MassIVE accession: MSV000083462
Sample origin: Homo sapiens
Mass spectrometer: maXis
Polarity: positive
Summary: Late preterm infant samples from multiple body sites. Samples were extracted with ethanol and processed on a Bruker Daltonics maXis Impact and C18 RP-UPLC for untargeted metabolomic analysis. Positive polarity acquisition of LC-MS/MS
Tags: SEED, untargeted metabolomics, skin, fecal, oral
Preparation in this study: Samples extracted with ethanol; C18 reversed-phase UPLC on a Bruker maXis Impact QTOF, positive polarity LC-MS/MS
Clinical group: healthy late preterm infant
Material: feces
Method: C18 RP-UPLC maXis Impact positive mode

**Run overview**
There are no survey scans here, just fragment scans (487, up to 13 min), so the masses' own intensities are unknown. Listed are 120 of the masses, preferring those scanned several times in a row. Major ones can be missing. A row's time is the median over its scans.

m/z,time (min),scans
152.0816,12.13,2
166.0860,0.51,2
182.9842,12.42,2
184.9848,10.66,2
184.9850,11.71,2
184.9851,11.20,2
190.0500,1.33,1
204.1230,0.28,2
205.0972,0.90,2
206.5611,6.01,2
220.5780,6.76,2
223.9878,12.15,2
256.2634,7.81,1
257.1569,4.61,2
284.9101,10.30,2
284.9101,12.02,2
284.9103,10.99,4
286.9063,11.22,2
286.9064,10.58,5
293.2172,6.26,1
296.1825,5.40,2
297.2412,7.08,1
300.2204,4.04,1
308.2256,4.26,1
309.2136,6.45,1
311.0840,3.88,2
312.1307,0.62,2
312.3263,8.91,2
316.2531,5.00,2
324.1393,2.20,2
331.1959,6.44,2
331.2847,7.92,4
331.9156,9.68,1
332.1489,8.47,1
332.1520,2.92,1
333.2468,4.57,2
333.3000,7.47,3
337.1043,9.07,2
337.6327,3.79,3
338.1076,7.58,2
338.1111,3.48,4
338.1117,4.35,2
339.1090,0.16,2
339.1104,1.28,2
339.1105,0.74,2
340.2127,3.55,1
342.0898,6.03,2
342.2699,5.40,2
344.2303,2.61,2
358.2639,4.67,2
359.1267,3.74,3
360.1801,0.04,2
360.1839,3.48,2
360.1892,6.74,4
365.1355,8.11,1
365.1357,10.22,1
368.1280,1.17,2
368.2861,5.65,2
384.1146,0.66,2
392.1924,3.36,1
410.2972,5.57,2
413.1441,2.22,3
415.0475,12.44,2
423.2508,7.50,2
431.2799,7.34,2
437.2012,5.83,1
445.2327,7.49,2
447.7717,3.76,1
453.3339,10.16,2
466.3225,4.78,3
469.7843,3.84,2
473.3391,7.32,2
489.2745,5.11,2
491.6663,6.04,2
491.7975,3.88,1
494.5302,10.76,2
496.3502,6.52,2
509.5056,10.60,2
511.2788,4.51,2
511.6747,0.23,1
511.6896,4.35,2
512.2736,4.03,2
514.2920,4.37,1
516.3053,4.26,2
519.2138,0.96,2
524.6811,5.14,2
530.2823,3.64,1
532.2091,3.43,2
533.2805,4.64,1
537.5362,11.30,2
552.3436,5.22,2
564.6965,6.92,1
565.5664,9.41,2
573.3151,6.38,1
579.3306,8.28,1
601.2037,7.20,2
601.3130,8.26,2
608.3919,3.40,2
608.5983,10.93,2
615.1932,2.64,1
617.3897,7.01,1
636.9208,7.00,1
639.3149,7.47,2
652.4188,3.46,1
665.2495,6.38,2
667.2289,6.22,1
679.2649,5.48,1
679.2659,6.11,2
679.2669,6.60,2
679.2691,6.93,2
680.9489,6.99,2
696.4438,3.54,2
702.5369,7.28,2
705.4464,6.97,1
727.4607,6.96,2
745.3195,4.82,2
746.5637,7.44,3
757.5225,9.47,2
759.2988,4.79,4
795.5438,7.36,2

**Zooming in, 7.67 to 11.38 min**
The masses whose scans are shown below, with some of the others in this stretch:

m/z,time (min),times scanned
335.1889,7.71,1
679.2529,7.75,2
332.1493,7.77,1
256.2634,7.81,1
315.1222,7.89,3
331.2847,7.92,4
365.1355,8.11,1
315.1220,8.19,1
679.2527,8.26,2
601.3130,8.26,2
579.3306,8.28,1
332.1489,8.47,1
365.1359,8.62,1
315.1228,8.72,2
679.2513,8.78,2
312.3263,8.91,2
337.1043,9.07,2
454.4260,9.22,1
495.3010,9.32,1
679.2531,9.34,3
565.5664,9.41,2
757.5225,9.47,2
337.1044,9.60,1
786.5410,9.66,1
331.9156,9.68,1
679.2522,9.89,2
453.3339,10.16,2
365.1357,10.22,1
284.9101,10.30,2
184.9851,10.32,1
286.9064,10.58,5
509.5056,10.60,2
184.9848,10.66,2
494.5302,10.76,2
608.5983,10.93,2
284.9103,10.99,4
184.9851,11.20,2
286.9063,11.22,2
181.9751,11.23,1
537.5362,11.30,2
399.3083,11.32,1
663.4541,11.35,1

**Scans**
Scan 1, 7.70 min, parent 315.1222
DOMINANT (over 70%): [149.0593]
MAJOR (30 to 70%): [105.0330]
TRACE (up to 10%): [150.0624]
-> [M+H]+ of C18H18O5, probably Diethylene glycol dibenzoate, O=C(OCCOCCOC(=O)c1ccccc1)c1ccccc1. A better scan would help confirm this.
Possible structures for C18H18O5 [M+H]+ (probability):
0.83 Diethylene glycol dibenzoate, O=C(OCCOCCOC(=O)c1ccccc1)c1ccccc1
0.17 not listed
Peaks:
105.0330 C7H5O+ benzoyl
149.0593 C9H9O2+ (piece *CCOC(=O)c1ccccc1)

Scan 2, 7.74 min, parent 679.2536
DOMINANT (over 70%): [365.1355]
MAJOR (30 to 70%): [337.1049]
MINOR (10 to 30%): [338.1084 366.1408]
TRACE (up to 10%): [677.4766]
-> Tentative formulas, best first: C40H39O10+ 0.17. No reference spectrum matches.

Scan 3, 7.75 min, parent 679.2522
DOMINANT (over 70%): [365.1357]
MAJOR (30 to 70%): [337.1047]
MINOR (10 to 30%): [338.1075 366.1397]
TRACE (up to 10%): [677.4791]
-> Tentative formulas, best first: C40H39O10+ 0.15. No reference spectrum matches.

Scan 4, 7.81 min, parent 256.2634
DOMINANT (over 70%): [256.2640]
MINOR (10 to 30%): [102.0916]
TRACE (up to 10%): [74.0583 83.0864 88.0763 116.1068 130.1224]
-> [M+H]+ of C16H33NO. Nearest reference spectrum Palmitamide, CCCCCCCCCCCCCCCC(N)=O; the fit is partial, so an isomer is as likely. Branching and double-bond position are not determined by this spectrum. (Fatty Acyls).
Peaks:
74.0583 C3H8NO+
83.0864 C6H11+
88.0763 C4H10NO+
102.0916 C5H12NO+
116.1068 C6H14NO+
130.1224 C7H16NO+
256.2640 precursor

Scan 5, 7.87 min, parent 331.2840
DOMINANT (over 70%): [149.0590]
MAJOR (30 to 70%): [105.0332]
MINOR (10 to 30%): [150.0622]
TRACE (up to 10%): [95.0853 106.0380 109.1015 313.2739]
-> Composition C19H39O4+; not identified further.

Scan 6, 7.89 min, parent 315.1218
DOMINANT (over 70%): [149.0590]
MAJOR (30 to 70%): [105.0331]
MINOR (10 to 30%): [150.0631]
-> [M+H]+ of C18H18O5, probably Diethylene glycol dibenzoate, O=C(OCCOCCOC(=O)c1ccccc1)c1ccccc1. A better scan would help confirm this.
Possible structures for C18H18O5 [M+H]+ (probability):
0.78 Diethylene glycol dibenzoate, O=C(OCCOCCOC(=O)c1ccccc1)c1ccccc1
0.22 not listed
Peaks:
105.0331 C7H5O+ benzoyl
149.0590 C9H9O2+ (piece *CCOC(=O)c1ccccc1)

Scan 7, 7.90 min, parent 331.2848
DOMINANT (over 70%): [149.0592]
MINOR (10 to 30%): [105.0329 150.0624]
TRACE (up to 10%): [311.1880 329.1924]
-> Composition C19H39O4+; not identified further. A better scan would help confirm this.

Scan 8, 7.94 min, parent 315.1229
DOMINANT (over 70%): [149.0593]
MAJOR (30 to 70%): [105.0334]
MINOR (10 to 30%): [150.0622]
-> [M+H]+ of C18H18O5; probably Diethylene glycol dibenzoate, O=C(OCCOCCOC(=O)c1ccccc1)c1ccccc1 or a near isomer.
Possible structures for C18H18O5 [M+H]+ (probability):
0.42 Diethylene glycol dibenzoate, O=C(OCCOCCOC(=O)c1ccccc1)c1ccccc1
0.58 not listed
Peaks:
105.0334 C7H5O+
149.0593 C9H9O2+

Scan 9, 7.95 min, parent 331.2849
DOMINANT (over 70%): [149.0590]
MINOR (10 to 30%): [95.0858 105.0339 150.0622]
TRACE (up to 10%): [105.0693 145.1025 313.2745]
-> Composition C19H39O4+; not identified further.

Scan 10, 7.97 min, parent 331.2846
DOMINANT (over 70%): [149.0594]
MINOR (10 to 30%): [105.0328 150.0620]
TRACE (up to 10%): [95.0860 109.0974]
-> Composition C19H39O4+; not identified further. A better scan would help confirm this.

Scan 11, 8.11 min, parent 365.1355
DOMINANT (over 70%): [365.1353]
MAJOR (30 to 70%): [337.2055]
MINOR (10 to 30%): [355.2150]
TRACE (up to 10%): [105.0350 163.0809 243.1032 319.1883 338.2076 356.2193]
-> Composition C20H22NaO5+; not identified further. A better scan would help confirm this.

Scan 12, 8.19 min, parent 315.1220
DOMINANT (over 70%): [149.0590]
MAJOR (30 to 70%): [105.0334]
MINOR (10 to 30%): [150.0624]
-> [M+H]+ of C18H18O5, probably Diethylene glycol dibenzoate, O=C(OCCOCCOC(=O)c1ccccc1)c1ccccc1. A better scan would help confirm this.
Possible structures for C18H18O5 [M+H]+ (probability):
0.80 Diethylene glycol dibenzoate, O=C(OCCOCCOC(=O)c1ccccc1)c1ccccc1
0.20 not listed
Peaks:
105.0334 C7H5O+ benzoyl
149.0590 C9H9O2+ (piece *CCOC(=O)c1ccccc1)

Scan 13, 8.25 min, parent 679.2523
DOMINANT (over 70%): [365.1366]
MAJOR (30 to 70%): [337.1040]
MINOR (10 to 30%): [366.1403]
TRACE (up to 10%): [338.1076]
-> Tentative formulas, best first: C40H39O10+ 0.21. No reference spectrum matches.

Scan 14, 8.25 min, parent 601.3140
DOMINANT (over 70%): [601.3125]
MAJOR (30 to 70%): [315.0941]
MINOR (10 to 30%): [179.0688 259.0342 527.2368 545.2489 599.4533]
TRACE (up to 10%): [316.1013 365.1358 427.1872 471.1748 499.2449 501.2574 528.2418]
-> C28H51NaO10P+; most likely C28H51O10P as [M+Na]+. No structure assigned.
Peaks:
427.1872 C19H33NaO7P+
471.1748 C20H33NaO9P+
527.2368 C24H41NaO9P+
545.2489 C24H43NaO10P+
601.3125 precursor

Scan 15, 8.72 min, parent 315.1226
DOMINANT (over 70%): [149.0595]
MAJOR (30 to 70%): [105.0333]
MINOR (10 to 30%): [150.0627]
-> [M+H]+ of C18H18O5; probably Diethylene glycol dibenzoate, O=C(OCCOCCOC(=O)c1ccccc1)c1ccccc1 or a near isomer.
Possible structures for C18H18O5 [M+H]+ (probability):
0.42 Diethylene glycol dibenzoate, O=C(OCCOCCOC(=O)c1ccccc1)c1ccccc1
0.58 not listed
Peaks:
105.0333 C7H5O+
149.0595 C9H9O2+

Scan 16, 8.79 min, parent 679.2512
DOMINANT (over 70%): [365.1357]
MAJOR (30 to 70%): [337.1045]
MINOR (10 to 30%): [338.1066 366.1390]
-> Tentative formulas, best first: C40H39O10+ 0.13. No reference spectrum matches.

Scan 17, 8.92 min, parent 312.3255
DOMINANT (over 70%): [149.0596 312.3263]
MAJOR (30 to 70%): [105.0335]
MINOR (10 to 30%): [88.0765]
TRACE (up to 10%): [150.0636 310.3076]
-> Composition C20H42NO+; not identified further. A better scan would help confirm this.

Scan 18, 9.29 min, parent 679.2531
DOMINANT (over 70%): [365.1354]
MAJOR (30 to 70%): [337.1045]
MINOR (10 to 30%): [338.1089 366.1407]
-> Tentative formulas, best first: C40H39O10+ 0.14. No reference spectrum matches.

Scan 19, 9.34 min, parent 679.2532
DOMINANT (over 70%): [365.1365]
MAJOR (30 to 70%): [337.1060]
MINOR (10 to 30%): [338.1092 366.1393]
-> Tentative formulas, best first: C40H39O10+ 0.13. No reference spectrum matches.

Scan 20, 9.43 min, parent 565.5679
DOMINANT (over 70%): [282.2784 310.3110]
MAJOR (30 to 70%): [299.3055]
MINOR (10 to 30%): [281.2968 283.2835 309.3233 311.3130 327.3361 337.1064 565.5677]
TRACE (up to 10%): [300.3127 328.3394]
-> [M+H]+ of C36H72N2O2; probably N-[2-(hexadecanoylamino)ethyl]octadecanamide, CCCCCCCCCCCCCCCCCC(=O)NCCNC(=O)CCCCCCCCCCCCCCC or a near isomer. Class: Fatty Acyls.
Peaks:
281.2968 C18H37N2+
282.2784 C18H36NO+
299.3055 C18H39N2O+
309.3233 C20H41N2+
310.3110 C20H40NO+
327.3361 C20H43N2O+
565.5677 precursor

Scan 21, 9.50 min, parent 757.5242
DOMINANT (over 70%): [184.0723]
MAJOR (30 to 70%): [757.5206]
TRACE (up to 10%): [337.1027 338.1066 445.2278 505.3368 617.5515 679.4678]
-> Tentative composition C42H75N2NaO6P+. This ion alone may not settle the call.

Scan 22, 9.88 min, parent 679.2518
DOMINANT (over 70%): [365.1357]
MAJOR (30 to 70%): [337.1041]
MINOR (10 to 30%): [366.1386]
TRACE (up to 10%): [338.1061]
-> Tentative formulas, best first: C40H39O10+ 0.14. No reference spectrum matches.

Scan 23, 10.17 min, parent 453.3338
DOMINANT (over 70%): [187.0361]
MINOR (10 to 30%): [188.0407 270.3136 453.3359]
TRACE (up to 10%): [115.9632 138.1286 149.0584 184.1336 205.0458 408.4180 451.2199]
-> Tentative composition C28H46NaO3+. This ion alone may not settle the call.
Peaks:
187.0361 C9H8NaO3+
453.3359 precursor

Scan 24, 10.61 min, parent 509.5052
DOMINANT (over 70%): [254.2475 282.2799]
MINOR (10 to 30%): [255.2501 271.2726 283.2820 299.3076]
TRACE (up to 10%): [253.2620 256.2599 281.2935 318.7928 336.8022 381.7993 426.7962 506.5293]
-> C32H65N2O2+; most likely C32H64N2O2 as [M+H]+. No structure assigned. Class: Fatty Acyls.
Possible structures for C32H64N2O2 [M+H]+ (probability):
0.50 N-[2-(tetradecanoylamino)ethyl]hexadecanamide, CCCCCCCCCCCCCCCC(=O)NCCNC(=O)CCCCCCCCCCCCC
0.50 not listed
Peaks:
253.2620 C16H33N2+
254.2475 C16H32NO+
271.2726 C16H35N2O+
281.2935 C18H37N2+
282.2799 C18H36NO+
299.3076 C18H39N2O+

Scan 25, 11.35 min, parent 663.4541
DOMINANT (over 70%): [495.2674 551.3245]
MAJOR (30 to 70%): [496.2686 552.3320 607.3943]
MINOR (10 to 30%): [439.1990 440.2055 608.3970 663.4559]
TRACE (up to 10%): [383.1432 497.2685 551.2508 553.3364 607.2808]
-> Level 2: Tris(2,4-di-tert-butylphenyl)phosphate | C42H63O4P | [M+H]+ | CC(C)(C)c1ccc(OP(=O)(Oc2ccc(C(C)(C)C)cc2C(C)(C)C)Oc2ccc(C(C)(C)C)cc2C(C)(C)C)c(C(C)(C)C)c1. Class: Organic phosphoric acids and derivatives.
Peaks:
383.1432 C22H24O4P+
439.1990 C26H32O4P+
495.2674 C30H40O4P+
551.3245 C34H48O4P+
607.3943 C38H56O4P+
663.4559 precursor

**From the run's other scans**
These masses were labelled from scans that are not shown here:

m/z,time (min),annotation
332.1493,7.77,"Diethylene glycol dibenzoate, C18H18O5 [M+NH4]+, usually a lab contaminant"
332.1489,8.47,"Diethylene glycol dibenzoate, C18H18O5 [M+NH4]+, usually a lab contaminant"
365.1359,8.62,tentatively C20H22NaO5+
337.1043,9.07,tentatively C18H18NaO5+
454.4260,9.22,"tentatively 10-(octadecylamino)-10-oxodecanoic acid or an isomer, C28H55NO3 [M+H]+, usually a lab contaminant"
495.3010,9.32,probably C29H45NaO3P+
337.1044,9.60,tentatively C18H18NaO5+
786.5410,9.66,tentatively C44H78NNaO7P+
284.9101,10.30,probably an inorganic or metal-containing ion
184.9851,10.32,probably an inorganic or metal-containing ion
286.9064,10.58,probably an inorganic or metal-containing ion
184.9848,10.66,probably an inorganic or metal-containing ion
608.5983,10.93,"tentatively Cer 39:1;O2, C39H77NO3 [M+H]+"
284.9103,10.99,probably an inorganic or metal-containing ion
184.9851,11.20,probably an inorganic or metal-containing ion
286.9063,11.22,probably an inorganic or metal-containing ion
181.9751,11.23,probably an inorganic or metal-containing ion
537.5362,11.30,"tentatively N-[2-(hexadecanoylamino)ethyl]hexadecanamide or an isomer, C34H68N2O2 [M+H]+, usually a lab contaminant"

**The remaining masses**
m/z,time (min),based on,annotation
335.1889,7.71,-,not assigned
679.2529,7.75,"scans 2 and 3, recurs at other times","not assigned (perhaps background, or a peak's tail)"
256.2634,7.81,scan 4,"tentatively Palmitamide or an isomer, C16H33NO [M+H]+, usually a lab contaminant"
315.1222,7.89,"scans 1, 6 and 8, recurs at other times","likely Diethylene glycol dibenzoate, C18H18O5 [M+H]+, usually a lab contaminant (perhaps background, or a peak's tail)"
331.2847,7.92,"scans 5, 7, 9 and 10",probably C19H39O4+
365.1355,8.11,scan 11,probably C20H22NaO5+
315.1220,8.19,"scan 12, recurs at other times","likely Diethylene glycol dibenzoate, C18H18O5 [M+H]+, usually a lab contaminant (perhaps background, or a peak's tail)"
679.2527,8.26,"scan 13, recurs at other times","not assigned (perhaps background, or a peak's tail)"
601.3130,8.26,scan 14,probably C28H51O10P [M+Na]+
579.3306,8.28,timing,probably [M+H]+ of the molecule that gives 601.3130 (C28H51O10P)
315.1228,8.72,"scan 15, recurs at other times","likely Diethylene glycol dibenzoate or an isomer, C18H18O5 [M+H]+, usually a lab contaminant (perhaps background, or a peak's tail)"
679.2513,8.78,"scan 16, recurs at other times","not assigned (perhaps background, or a peak's tail)"
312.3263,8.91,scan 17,probably C20H42NO+
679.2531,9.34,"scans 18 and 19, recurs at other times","not assigned (perhaps background, or a peak's tail)"
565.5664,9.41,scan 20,"likely N-[2-(hexadecanoylamino)ethyl]octadecanamide or an isomer, C36H72N2O2 [M+H]+, usually a lab contaminant"
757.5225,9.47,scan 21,tentatively C42H75N2NaO6P+
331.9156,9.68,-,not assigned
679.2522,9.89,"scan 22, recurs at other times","not assigned (perhaps background, or a peak's tail)"
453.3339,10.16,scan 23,tentatively C28H46NaO3+
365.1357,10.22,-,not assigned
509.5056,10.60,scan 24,probably C32H64N2O2 [M+H]+
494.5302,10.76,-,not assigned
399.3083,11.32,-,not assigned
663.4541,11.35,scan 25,"putatively Tris(2,4-di-tert-butylphenyl)phosphate, C42H63O4P [M+H]+, usually a lab contaminant"

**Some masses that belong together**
- At 8.26 min, 2 masses probably come from one molecule, C28H51O10P: 601.3130 [M+Na]+ and 579.3306 [M+H]+.